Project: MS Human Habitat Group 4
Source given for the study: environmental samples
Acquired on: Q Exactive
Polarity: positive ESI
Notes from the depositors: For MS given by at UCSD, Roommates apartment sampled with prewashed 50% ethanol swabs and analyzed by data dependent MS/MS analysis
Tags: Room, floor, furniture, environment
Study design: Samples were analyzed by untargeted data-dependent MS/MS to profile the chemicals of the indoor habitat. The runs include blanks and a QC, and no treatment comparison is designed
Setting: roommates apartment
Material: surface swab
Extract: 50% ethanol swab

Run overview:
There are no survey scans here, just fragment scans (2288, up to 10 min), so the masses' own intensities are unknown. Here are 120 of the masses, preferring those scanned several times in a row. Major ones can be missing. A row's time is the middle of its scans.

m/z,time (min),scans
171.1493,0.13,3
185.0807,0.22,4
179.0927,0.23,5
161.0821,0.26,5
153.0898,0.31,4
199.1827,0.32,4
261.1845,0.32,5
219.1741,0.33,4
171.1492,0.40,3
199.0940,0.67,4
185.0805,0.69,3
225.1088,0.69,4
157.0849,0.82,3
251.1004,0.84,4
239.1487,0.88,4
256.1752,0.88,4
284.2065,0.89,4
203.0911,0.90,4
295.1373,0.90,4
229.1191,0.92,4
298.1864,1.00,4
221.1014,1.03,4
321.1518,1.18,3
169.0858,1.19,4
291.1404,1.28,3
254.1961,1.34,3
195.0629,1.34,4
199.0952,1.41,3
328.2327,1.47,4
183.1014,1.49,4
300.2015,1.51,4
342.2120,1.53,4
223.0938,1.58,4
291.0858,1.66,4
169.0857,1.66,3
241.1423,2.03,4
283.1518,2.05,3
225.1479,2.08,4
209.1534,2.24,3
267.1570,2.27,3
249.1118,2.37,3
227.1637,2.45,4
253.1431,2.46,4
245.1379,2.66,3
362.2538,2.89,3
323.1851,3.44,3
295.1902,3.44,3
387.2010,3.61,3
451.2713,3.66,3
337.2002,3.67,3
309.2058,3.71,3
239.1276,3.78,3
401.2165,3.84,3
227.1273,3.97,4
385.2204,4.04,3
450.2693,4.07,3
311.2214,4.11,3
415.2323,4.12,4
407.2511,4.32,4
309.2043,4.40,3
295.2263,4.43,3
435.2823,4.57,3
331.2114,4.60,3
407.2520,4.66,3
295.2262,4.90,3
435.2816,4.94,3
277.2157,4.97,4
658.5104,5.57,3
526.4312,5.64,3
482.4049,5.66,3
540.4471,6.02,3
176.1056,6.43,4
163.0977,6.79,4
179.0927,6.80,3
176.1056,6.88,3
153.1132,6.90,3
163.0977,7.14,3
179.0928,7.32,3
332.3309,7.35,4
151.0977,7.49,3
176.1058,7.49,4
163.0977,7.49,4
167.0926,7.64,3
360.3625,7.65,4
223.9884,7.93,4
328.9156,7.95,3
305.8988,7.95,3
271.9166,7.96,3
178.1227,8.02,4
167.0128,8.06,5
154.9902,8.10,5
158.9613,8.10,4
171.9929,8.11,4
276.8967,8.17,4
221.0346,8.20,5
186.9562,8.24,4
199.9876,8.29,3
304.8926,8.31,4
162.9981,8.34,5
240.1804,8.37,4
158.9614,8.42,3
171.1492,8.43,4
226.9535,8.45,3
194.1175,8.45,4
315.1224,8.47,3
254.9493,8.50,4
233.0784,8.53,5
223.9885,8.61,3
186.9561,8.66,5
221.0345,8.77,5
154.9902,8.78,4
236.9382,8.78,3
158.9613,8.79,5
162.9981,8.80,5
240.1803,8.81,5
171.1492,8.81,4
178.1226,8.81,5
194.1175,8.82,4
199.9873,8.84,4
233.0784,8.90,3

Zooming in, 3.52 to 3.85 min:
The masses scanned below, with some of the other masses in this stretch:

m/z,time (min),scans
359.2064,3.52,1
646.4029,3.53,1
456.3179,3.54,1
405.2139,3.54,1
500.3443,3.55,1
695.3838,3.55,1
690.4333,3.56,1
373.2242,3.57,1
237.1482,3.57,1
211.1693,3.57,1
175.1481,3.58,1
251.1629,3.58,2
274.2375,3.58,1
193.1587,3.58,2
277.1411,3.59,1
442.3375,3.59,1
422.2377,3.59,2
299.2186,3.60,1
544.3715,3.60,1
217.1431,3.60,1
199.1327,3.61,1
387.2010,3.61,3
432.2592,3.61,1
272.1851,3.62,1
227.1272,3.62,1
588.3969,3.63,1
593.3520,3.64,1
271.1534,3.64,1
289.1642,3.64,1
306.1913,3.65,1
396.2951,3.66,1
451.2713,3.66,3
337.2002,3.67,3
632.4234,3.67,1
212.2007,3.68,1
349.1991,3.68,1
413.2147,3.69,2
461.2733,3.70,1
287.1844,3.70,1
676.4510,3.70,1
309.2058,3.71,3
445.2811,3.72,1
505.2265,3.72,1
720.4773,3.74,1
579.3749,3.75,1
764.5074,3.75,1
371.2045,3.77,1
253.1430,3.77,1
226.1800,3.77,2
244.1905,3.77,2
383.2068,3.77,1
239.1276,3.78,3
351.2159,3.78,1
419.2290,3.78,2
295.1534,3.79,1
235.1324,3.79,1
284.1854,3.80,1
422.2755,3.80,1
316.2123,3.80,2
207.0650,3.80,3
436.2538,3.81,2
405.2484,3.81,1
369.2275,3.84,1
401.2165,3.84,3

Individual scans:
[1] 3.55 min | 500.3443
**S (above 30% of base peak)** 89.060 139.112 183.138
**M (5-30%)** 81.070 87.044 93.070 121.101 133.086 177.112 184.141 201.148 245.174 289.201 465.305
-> Ion C23H50NO10+, likely [M+NH4]+ of C23H46O10; structure open. Confidence 0.98.
Peak formulas, by exact mass:
81.070 C6H9+
87.044 C4H7O2+
89.060 C4H9O2+
93.070 C7H9+
121.101 C9H13+
139.112 C9H15O+
177.112 C8H17O4+
183.138 C11H19O2+
201.148 C11H21O3+
245.174 C13H25O4+
465.305 C23H45O9+ (H2O + NH3 lost)

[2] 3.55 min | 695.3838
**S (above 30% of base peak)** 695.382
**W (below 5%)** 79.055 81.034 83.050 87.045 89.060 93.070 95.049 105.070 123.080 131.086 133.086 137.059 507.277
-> Ion C31H60NaO15+, likely [M+Na]+ of C31H60O15; structure open. Another ion of the same compound would help confirm this. Confidence 0.80.
Peak formulas, by exact mass:
79.055 C6H7+
81.034 C5H5O+
83.050 C5H7O+
87.045 C4H7O2+
89.060 C4H9O2+
93.070 C7H9+
95.049 C6H7O+
105.070 C8H9+
131.086 C10H11+
137.059 C8H9O2+
507.277 C22H44NaO11+ (C9H16O4 lost)
695.382 C31H60NaO15+ precursor

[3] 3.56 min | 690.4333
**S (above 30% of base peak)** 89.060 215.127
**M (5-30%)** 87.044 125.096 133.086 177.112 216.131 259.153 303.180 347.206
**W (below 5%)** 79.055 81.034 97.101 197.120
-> Fragments with one fitting formula: 89.060 C4H9O2+, 87.044 C4H7O2+. Possible markers: 89.060 (polyethylene glycol unit).

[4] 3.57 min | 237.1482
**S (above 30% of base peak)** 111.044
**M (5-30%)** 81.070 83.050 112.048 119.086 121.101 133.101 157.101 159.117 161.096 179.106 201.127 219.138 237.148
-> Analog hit: 7-methylidene-10-oxo-4-propan-2-ylundec-5-enoic acid | C=C(C=CC(CCC(=O)O)C(C)C)CCC(C)=O | [M+H]+ | delta -16.0313 | -CH4. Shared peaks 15, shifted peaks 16. Ion C14H21O3+, neutral C14H20O3. Treat the relationship as a lead only.
Peak formulas, by exact mass:
81.070 C6H9+ (C8H12O3 lost)
111.044 C6H7O2+ (C8H14O lost)
119.086 C9H11+ (C5H10O3 lost)
121.101 C9H13+ (C5H8O3 lost)
157.101 C12H13+
159.117 C12H15+ (C2H6O3 lost)
161.096 C11H13O+ (C3H8O2 lost)
179.106 C11H15O2+ (C3H6O lost)
201.127 C14H17O+ (2 H2O lost)
219.138 C14H19O2+ (H2O lost)
237.148 C14H21O3+ precursor

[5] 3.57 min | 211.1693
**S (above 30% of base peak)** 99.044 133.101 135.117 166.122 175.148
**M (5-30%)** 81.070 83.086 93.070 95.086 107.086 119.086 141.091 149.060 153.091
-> Ion C13H23O2+, likely [M+H]+ of C13H22O2; structure open. Confidence 0.96.
Peak formulas, by exact mass:
81.070 C6H9+ (C7H14O2 lost)
83.086 C6H11+ (C7H12O2 lost)
93.070 C7H9+ (C6H14O2 lost)
95.086 C7H11+ (C6H12O2 lost)
99.044 C5H7O2+ (C8H16 lost)
107.086 C8H11+ (C5H12O2 lost)
135.117 C10H15+ (C3H8O2 lost)
141.091 C8H13O2+ (C5H10 lost)
153.091 C9H13O2+ (C4H10 lost)
175.148 C13H19+ (2 H2O lost)

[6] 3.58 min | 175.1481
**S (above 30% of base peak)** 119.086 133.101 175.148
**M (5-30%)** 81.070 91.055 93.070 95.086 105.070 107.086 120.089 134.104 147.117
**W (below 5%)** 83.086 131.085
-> Appears at about the same time as scan 5, and the two masses fit one molecule, C13H22O2, as [M+H]+ there and [M+H-2H2O]+ here. The ion is then C13H19+.
Peak formulas, by exact mass:
81.070 C6H9+ (C7H10 lost)
83.086 C6H11+ (C7H8 lost)
91.055 C7H7+ (C6H12 lost)
93.070 C7H9+ (C6H10 lost)
95.086 C7H11+ (C6H8 lost)
105.070 C8H9+ (C5H10 lost)
107.086 C8H11+ (C5H8 lost)
119.086 C9H11+ (C4H8 lost)
131.085 C10H11+ (C3H8 lost)
147.117 C11H15+ (C2H4 lost)
175.148 C13H19+ precursor
Chance of each structure for C13H20O [M+H-H2O]+:
2,5,5-trimethyl-1,3,6,7-tetrahydronaphthalen-2-ol, CC1(O)CC=C2C(=CCCC2(C)C)C1 0.12
CC1=CC2=CC(O)CC(C)(C)C2CC1 (in silico) 0.03
other 0.85

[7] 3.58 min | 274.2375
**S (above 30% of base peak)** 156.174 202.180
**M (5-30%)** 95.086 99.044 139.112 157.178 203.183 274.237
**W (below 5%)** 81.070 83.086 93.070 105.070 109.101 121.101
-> Ion C15H32NO3+, likely [M+H]+ of C15H31NO3; structure open. Confidence 0.97.
Peak formulas, by exact mass:
81.070 C6H9+
83.086 C6H11+ (C9H21NO3 lost)
95.086 C7H11+
99.044 C5H7O2+
121.101 C9H13+
139.112 C9H15O+
156.174 C10H22N+ (C5H10O3 lost)
202.180 C11H24NO2+ (C4H8O lost)
274.237 C15H32NO3+ precursor

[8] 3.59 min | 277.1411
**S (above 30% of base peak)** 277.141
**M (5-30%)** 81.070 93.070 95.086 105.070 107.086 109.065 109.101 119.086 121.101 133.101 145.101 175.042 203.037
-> Ion C14H22NaO4+, likely [M+Na]+ of C14H22O4; structure open. Another ion of the same compound would help confirm this. Confidence 0.83.
Peak formulas, by exact mass:
81.070 C6H9+ (C8H13NaO4 lost)
93.070 C7H9+ (C7H13NaO4 lost)
95.086 C7H11+ (C7H11NaO4 lost)
105.070 C8H9+ (C6H13NaO4 lost)
107.086 C8H11+ (C6H11NaO4 lost)
109.065 C7H9O+ (C7H13NaO3 lost)
109.101 C8H13+ (C6H9NaO4 lost)
119.086 C9H11+ (C5H11NaO4 lost)
121.101 C9H13+ (C5H9NaO4 lost)
145.101 C11H13+
277.141 C14H22NaO4+ precursor

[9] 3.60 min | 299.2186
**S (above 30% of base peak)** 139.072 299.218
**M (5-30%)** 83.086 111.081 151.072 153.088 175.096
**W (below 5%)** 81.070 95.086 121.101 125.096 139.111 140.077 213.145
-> Ion C13H27N6O2+, likely [M+H]+ of C13H26N6O2; structure open. Confidence 0.93.
Peak formulas, by exact mass:
83.086 C6H11+
111.081 C7H11O+ (C6H16N6O lost)
299.218 C13H27N6O2+ precursor
Chance of each structure for C13H26N6O2 [M+H]+:
2-N,4-N-bis(butoxymethyl)-1,3,5-triazine-2,4,6-triamine, CCCCOCNc1nc(N)nc(NCOCCCC)n1 0.42
2-N,2-N-bis(butoxymethyl)-1,3,5-triazine-2,4,6-triamine, CCCCOCN(COCCCC)c1nc(N)nc(N)n1 0.22
other 0.36

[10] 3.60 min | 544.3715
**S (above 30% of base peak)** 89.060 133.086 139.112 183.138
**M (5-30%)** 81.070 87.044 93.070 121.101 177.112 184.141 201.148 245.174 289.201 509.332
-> Ion C25H54NO11+, likely [M+NH4]+ of C25H50O11; structure open. Confidence 0.98.
Peak formulas, by exact mass:
81.070 C6H9+
87.044 C4H7O2+
89.060 C4H9O2+
93.070 C7H9+
121.101 C9H13+
139.112 C9H15O+
177.112 C8H17O4+
183.138 C11H19O2+
201.148 C11H21O3+
245.174 C13H25O4+
289.201 C15H29O5+
509.332 C25H49O10+ (H2O + NH3 lost)

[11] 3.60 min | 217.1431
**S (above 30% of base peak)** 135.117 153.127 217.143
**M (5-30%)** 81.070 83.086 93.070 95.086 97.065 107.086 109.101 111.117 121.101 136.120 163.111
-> The ion is C11H21O4+. Confidence 1.00.
Peak formulas, by exact mass:
81.070 C6H9+ (C5H12O4 lost)
83.086 C6H11+ (C5H10O4 lost)
93.070 C7H9+
95.086 C7H11+ (C4H10O4 lost)
97.065 C6H9O+ (C5H12O3 lost)
107.086 C8H11+
109.101 C8H13+ (C3H8O4 lost)
111.117 C8H15+ (C3H6O4 lost)
121.101 C9H13+
135.117 C10H15+
153.127 C10H17O+ (CH2O2 + H2O lost)
163.111 C11H15O+ (3 H2O lost)
217.143 C11H21O4+ precursor

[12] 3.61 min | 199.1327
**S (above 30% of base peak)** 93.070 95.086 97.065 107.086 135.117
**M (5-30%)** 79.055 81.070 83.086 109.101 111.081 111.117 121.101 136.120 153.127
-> The ion is C11H19O3+. Confidence 1.00.
Peak formulas, by exact mass:
79.055 C6H7+ (C5H12O3 lost)
81.070 C6H9+ (C5H10O3 lost)
83.086 C6H11+ (C5H8O3 lost)
93.070 C7H9+ (C4H10O3 lost)
95.086 C7H11+ (C4H8O3 lost)
97.065 C6H9O+ (C5H10O2 lost)
107.086 C8H11+ (C3H8O3 lost)
109.101 C8H13+ (C3H6O3 lost)
111.081 C7H11O+ (C4H8O2 lost)
111.117 C8H15+ (C3H4O3 lost)
121.101 C9H13+ (C2H6O3 lost)
135.117 C10H15+ (CH2O2 + H2O lost)
153.127 C10H17O+ (CH2O2 lost)

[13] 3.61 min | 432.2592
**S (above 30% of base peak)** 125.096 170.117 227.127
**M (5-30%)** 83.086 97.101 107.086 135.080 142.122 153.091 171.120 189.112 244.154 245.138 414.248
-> Ion C21H38NO8+, likely [M+H]+ of C21H37NO8; structure open. Confidence 0.93.
Peak formulas, by exact mass:
83.086 C6H11+
97.101 C7H13+
107.086 C8H11+
135.080 C9H11O+
142.122 C8H16NO+
153.091 C9H13O2+
170.117 C9H16NO2+
189.112 C9H17O4+
227.127 C12H19O4+
244.154 C12H22NO4+ (C9H16O4 lost)
414.248 C21H36NO7+ (H2O lost)

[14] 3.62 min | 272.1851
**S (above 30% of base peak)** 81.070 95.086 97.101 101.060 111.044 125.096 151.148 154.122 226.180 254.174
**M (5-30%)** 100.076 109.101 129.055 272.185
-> Comes out with scan 8, and the two masses fit one molecule, C14H22O4, as [M+Na]+ there and [M+NH4]+ here. The ion is then C14H26NO4+.
Peak formulas, by exact mass:
81.070 C6H9+ (C8H17NO4 lost)
95.086 C7H11+ (C7H15NO4 lost)
97.101 C7H13+ (C7H13NO4 lost)
100.076 C5H10NO+ (C9H16O3 lost)
101.060 C5H9O2+ (C9H17NO2 lost)
109.101 C8H13+ (C6H13NO4 lost)
111.044 C6H7O2+ (C8H19NO2 lost)
129.055 C6H9O3+ (C8H17NO lost)
151.148 C11H19+ (C3H7NO4 lost)
154.122 C9H16NO+ (C5H10O3 lost)
226.180 C13H24NO2+ (CH2O2 lost)
254.174 C14H24NO3+ (H2O lost)
272.185 C14H26NO4+ precursor
Chance of each structure for C14H25NO4 [M+H]+:
CCCC(=O)CCCCCCCC(=O)NCC(=O)O (in silico) 0.13
CC(=O)CCCCCCCCCC(=O)NCC(=O)O (in silico) 0.03
other 0.84

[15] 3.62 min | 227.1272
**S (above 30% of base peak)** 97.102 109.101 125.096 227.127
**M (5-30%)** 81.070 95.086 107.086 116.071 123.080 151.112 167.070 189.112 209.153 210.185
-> The ion is C12H19O4+. Confidence 0.99.
Peak formulas, by exact mass:
81.070 C6H9+ (C6H10O4 lost)
95.086 C7H11+ (C5H8O4 lost)
97.102 C7H13+ (C5H6O4 lost)
107.086 C8H11+ (C4H8O4 lost)
109.101 C8H13+ (C4H6O4 lost)
151.112 C10H15O+ (C2H4O3 lost)
167.070 C9H11O3+ (C3H8O lost)
189.112 C9H17O4+ (C3H2 lost)
227.127 C12H19O4+ precursor

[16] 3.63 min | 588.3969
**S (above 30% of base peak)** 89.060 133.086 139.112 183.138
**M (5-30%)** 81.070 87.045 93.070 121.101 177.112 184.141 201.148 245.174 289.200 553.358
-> Ion C27H58NO12+, likely [M+NH4]+ of C27H54O12; structure open. Confidence 0.98.
Peak formulas, by exact mass:
81.070 C6H9+
87.045 C4H7O2+
89.060 C4H9O2+
93.070 C7H9+
121.101 C9H13+
139.112 C9H15O+
177.112 C8H17O4+
183.138 C11H19O2+
201.148 C11H21O3+
245.174 C13H25O4+
289.200 C15H29O5+
553.358 C27H53O11+ (H2O + NH3 lost)

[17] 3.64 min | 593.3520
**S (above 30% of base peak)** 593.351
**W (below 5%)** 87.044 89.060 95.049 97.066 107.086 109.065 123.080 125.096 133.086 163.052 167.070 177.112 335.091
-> Elutes with scan 16, and the two masses fit one molecule, C27H54O12, as [M+NH4]+ there and [M+Na]+ here. That would make the ion C27H54NaO12+.
Peak formulas, by exact mass:
87.044 C4H7O2+
89.060 C4H9O2+
95.049 C6H7O+
107.086 C8H11+
109.065 C7H9O+
167.070 C9H11O3+
177.112 C8H17O4+
593.351 C27H54NaO12+ precursor

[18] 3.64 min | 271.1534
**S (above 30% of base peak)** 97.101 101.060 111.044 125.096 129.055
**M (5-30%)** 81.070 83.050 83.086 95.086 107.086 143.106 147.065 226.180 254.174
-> The ion is C14H23O5+. Confidence 1.00.
Peak formulas, by exact mass:
81.070 C6H9+ (C8H14O5 lost)
83.050 C5H7O+ (C9H16O4 lost)
83.086 C6H11+ (C8H12O5 lost)
95.086 C7H11+ (C7H12O5 lost)
97.101 C7H13+ (C7H10O5 lost)
101.060 C5H9O2+ (C9H14O3 lost)
107.086 C8H11+ (C6H12O5 lost)
111.044 C6H7O2+ (C8H16O3 lost)
129.055 C6H9O3+ (C8H14O2 lost)
143.106 C8H15O2+ (C6H8O3 lost)
147.065 C6H11O4+ (C8H12O lost)

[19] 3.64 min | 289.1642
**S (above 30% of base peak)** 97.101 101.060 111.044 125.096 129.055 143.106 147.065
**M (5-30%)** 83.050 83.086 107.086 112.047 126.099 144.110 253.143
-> The ion is C14H25O6+. Confidence 0.99.
Peak formulas, by exact mass:
83.050 C5H7O+
83.086 C6H11+
97.101 C7H13+ (C7H12O6 lost)
101.060 C5H9O2+ (C9H16O4 lost)
107.086 C8H11+ (C6H14O6 lost)
111.044 C6H7O2+ (C8H18O4 lost)
129.055 C6H9O3+ (C8H16O3 lost)
143.106 C8H15O2+ (C6H10O4 lost)
147.065 C6H11O4+ (C8H14O2 lost)
253.143 C14H21O4+ (2 H2O lost)

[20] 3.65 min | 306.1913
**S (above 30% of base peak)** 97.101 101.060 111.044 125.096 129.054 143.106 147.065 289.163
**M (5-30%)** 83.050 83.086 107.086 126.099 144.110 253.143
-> Tentatively Mono(2-ethyl-5-carboxypentyl) adipate, CCC(CCCC(=O)O)COC(=O)CCCCC(=O)O or a related isomer (C14H24O6, [M+NH4]+). Confidence 0.51.
Peak formulas, by exact mass:
83.050 C5H7O+
83.086 C6H11+
97.101 C7H13+
101.060 C5H9O2+
107.086 C8H11+
111.044 C6H7O2+
129.054 C6H9O3+ (C8H19NO3 lost)
143.106 C8H15O2+ (C6H13NO4 lost)
147.065 C6H11O4+ (C8H17NO2 lost)
Chance of each structure for C14H24O6 [M+NH4]+:
Mono(2-ethyl-5-carboxypentyl) adipate, CCC(CCCC(=O)O)COC(=O)CCCCC(=O)O 0.11
2-hydroxy-2-(4-hydroxyheptyl)-1,3-dioxonane-4,9-dione, CCCC(O)CCCC1(O)OC(=O)CCCCC(=O)O1 0.04
other 0.85

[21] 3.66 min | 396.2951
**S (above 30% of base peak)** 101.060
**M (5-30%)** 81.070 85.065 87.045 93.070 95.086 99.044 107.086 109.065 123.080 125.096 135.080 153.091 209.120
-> Ion C19H42NO7+, likely [M+NH4]+ of C19H38O7; structure open. Confidence 0.82.
Peak formulas, by exact mass:
81.070 C6H9+
85.065 C5H9O+
87.045 C4H7O2+
93.070 C7H9+
95.086 C7H11+
99.044 C5H7O2+
101.060 C5H9O2+
107.086 C8H11+
109.065 C7H9O+
135.080 C9H11O+
153.091 C9H13O2+

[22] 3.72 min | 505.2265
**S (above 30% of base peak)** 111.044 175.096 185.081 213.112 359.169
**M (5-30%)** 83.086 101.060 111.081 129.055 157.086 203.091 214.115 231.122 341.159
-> Tentative composition C23H37O12+.
Peak formulas, by exact mass:
83.086 C6H11+
101.060 C5H9O2+
111.044 C6H7O2+
111.081 C7H11O+
129.055 C6H9O3+
157.086 C8H13O3+
175.096 C8H15O4+
185.081 C9H13O4+
203.091 C9H15O5+
213.112 C11H17O4+
231.122 C11H19O5+
341.159 C17H25O7+ (C6H12O5 lost)
359.169 C17H27O8+ (C6H10O4 lost)

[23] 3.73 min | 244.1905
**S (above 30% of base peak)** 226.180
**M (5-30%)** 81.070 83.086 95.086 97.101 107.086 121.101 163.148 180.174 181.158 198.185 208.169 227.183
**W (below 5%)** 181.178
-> Ion C13H26NO3+, likely [M+H]+ of C13H25NO3; structure open. Confidence 0.97. Likely class: Fatty Acyls.
Peak formulas, by exact mass:
81.070 C6H9+ (C7H17NO3 lost)
83.086 C6H11+ (C7H15NO3 lost)
95.086 C7H11+ (C6H15NO3 lost)
97.101 C7H13+ (C6H13NO3 lost)
107.086 C8H11+
121.101 C9H13+
163.148 C12H19+
180.174 C12H22N+ (CH2O2 + H2O lost)
181.158 C12H21O+ (CH5NO2 lost)
198.185 C12H24NO+ (CH2O2 lost)
208.169 C13H22NO+ (2 H2O lost)
226.180 C13H24NO2+ (H2O lost)
Chance of each structure for C13H25NO3 [M+H]+:
13-amino-13-oxotridecanoic acid, NC(=O)CCCCCCCCCCCC(=O)O (in silico) 0.21
other 0.79

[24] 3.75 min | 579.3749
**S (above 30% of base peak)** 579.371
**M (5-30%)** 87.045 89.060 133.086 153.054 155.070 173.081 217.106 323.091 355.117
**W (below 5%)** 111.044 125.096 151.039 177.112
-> Ranked ion formulas (unconfirmed): C30H51N4O7+ 0.09. Fragments with one fitting formula: 111.044 C6H7O2+, 89.060 C4H9O2+, 87.045 C4H7O2+. Possible markers: 89.060 (polyethylene glycol unit).

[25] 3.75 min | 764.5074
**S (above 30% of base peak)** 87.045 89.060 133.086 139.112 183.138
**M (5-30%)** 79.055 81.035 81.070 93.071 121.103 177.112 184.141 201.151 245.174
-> Fragments with one fitting formula: 89.060 C4H9O2+, 87.045 C4H7O2+, 81.070 C6H9+, 79.055 C6H7+. Possible markers: 89.060 (polyethylene glycol unit).

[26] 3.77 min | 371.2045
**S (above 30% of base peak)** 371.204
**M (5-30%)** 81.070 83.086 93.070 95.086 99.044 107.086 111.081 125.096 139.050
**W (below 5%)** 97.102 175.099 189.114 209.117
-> Fragments with one fitting formula: 139.050 C6H7N2O2+, 111.081 C7H11O+, 107.086 C8H11+, 99.044 C5H7O2+, 97.102 C7H13+, 95.086 C7H11+, 93.070 C7H9+, 83.086 C6H11+, 81.070 C6H9+.

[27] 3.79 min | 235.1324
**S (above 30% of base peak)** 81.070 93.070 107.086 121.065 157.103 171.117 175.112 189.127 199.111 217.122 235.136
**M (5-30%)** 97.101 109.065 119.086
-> Neutral losses: H2O to 217.122, CH2O2 to 189.127, C2H4O2 to 175.112, CH2O2 + H2O to 171.117. Fragments with one fitting formula: 171.117 C13H15+, 121.065 C8H9O+, 119.086 C9H11+, 109.065 C7H9O+, 107.086 C8H11+, 97.101 C7H13+, 93.070 C7H9+, 81.070 C6H9+.

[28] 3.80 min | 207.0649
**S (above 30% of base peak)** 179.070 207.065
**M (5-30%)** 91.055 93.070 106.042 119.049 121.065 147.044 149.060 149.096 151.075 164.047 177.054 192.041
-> The ion is C11H11O4+. Confidence 1.00.
Peak formulas, by exact mass:
91.055 C7H7+ (C4H4O4 lost)
93.070 C7H9+ (C4H2O4 lost)
106.042 C7H6O+•
119.049 C8H7O+ (C3H4O3 lost)
121.065 C8H9O+ (C3H2O3 lost)
147.044 C9H7O2+ (C2H4O2 lost)
149.060 C9H9O2+ (C2H2O2 lost)
151.075 C9H11O2+ (C2O2 lost)
164.047 C9H8O3+•
177.054 C10H9O3+ (CH2O lost)
179.070 C10H11O3+ (CO lost)
192.041 C10H8O4+•
207.065 C11H11O4+ precursor

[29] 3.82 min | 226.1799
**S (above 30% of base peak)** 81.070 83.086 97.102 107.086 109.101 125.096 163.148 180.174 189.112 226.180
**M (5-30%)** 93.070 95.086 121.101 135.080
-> Appears at about the same time as scan 23, and the two masses fit one molecule, C13H25NO3, as [M+H]+ there and [M+H-H2O]+ here. So this ion is probably C13H24NO2+.
Peak formulas, by exact mass:
81.070 C6H9+ (C7H15NO2 lost)
83.086 C6H11+ (C7H13NO2 lost)
93.070 C7H9+ (C6H15NO2 lost)
95.086 C7H11+ (C6H13NO2 lost)
97.102 C7H13+ (C6H11NO2 lost)
107.086 C8H11+ (C5H13NO2 lost)
109.101 C8H13+ (C5H11NO2 lost)
121.101 C9H13+ (C4H11NO2 lost)
163.148 C12H19+ (CH5NO2 lost)
180.174 C12H22N+ (CH2O2 lost)
226.180 C13H24NO2+ precursor

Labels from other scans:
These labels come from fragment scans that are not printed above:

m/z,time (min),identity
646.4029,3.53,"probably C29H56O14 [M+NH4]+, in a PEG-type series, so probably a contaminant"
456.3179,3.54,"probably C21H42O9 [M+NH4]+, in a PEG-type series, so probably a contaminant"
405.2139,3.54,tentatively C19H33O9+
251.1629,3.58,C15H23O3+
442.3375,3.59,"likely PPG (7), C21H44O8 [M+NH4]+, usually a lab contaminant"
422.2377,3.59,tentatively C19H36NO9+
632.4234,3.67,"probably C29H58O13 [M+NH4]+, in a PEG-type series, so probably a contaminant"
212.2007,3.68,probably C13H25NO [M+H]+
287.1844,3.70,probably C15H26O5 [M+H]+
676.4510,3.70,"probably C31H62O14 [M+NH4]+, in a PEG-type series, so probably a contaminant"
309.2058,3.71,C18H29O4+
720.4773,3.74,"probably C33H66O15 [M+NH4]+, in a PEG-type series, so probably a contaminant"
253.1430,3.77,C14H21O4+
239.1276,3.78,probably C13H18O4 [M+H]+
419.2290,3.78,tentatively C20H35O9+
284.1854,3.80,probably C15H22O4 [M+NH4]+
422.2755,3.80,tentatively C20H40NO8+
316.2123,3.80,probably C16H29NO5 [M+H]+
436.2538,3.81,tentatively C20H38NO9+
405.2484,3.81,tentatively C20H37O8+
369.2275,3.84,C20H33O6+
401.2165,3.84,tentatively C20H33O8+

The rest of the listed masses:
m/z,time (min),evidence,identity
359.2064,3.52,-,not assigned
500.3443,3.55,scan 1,"probably C23H46O10 [M+NH4]+, in a PEG-type series, so probably a contaminant"
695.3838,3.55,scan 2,probably C31H60O15 [M+Na]+
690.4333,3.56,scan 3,not assigned
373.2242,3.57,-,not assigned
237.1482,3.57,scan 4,probably C14H20O3 [M+H]+
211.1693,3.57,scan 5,probably C13H22O2 [M+H]+
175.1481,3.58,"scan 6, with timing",probably [M+H-2H2O]+ of the molecule that gives 211.1693 (C13H22O2)
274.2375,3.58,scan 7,probably C15H31NO3 [M+H]+
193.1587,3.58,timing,probably [M+H-H2O]+ of the molecule that gives 211.1693 (C13H22O2)
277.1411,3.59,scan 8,probably C14H22O4 [M+Na]+
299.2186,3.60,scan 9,probably C13H26N6O2 [M+H]+
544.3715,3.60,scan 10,"probably C25H50O11 [M+NH4]+, in a PEG-type series, so probably a contaminant"
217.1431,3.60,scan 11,C11H21O4+
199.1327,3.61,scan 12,C11H19O3+
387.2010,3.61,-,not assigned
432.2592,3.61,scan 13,probably C21H37NO8 [M+H]+
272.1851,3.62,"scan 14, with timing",probably [M+NH4]+ of the molecule that gives 277.1411 (C14H22O4)
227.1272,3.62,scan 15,C12H19O4+
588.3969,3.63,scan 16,"probably C27H54O12 [M+NH4]+, in a PEG-type series, so probably a contaminant"
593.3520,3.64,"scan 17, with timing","probably [M+Na]+ of the molecule that gives 588.3969 (C27H54O12), in a PEG-type series, so probably a contaminant"
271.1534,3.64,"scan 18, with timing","probably [M+H-H2O]+ of the molecule that gives 306.1913 (tentatively Mono(2-ethyl-5-carboxypentyl) adipate or an isomer), usually a lab contaminant"
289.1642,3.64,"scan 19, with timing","probably [M+H]+ of the molecule that gives 306.1913 (tentatively Mono(2-ethyl-5-carboxypentyl) adipate or an isomer), usually a lab contaminant"
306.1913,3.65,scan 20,"tentatively Mono(2-ethyl-5-carboxypentyl) adipate or an isomer, C14H24O6 [M+NH4]+, usually a lab contaminant"
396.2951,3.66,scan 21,probably C19H38O7 [M+NH4]+
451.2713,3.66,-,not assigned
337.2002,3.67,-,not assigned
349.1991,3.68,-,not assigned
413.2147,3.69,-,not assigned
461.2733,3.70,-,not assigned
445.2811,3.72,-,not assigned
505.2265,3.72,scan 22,tentatively C23H37O12+
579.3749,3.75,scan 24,not assigned
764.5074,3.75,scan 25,not assigned
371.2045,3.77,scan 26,not assigned
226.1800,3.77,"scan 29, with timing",probably [M+H-H2O]+ of the molecule that gives 244.1905 (C13H25NO3)
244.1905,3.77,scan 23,probably C13H25NO3 [M+H]+
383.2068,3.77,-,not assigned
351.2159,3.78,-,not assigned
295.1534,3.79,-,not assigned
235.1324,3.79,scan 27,not assigned
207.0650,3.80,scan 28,C11H11O4+

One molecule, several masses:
- At 3.57 min, 3 masses probably come from one molecule, C13H22O2: 211.1693 [M+H]+, 193.1587 [M+H-H2O]+ and 175.1481 [M+H-2H2O]+.
- At 3.59 min, 2 masses probably come from one molecule, C14H22O4: 277.1411 [M+Na]+ and 272.1851 [M+NH4]+.
- At 3.63 min, 2 masses probably come from one molecule, C27H54O12, in a PEG-type series, so probably a contaminant: 588.3969 [M+NH4]+ and 593.3520 [M+Na]+.
- At 3.65 min, 3 masses probably come from one molecule, tentatively Mono(2-ethyl-5-carboxypentyl) adipate or an isomer (C14H24O6), usually a lab contaminant: 306.1913 [M+NH4]+, 289.1642 [M+H]+ and 271.1534 [M+H-H2O]+.
- At 3.77 min, 2 masses probably come from one molecule, C13H25NO3: 244.1905 [M+H]+ and 226.1800 [M+H-H2O]+.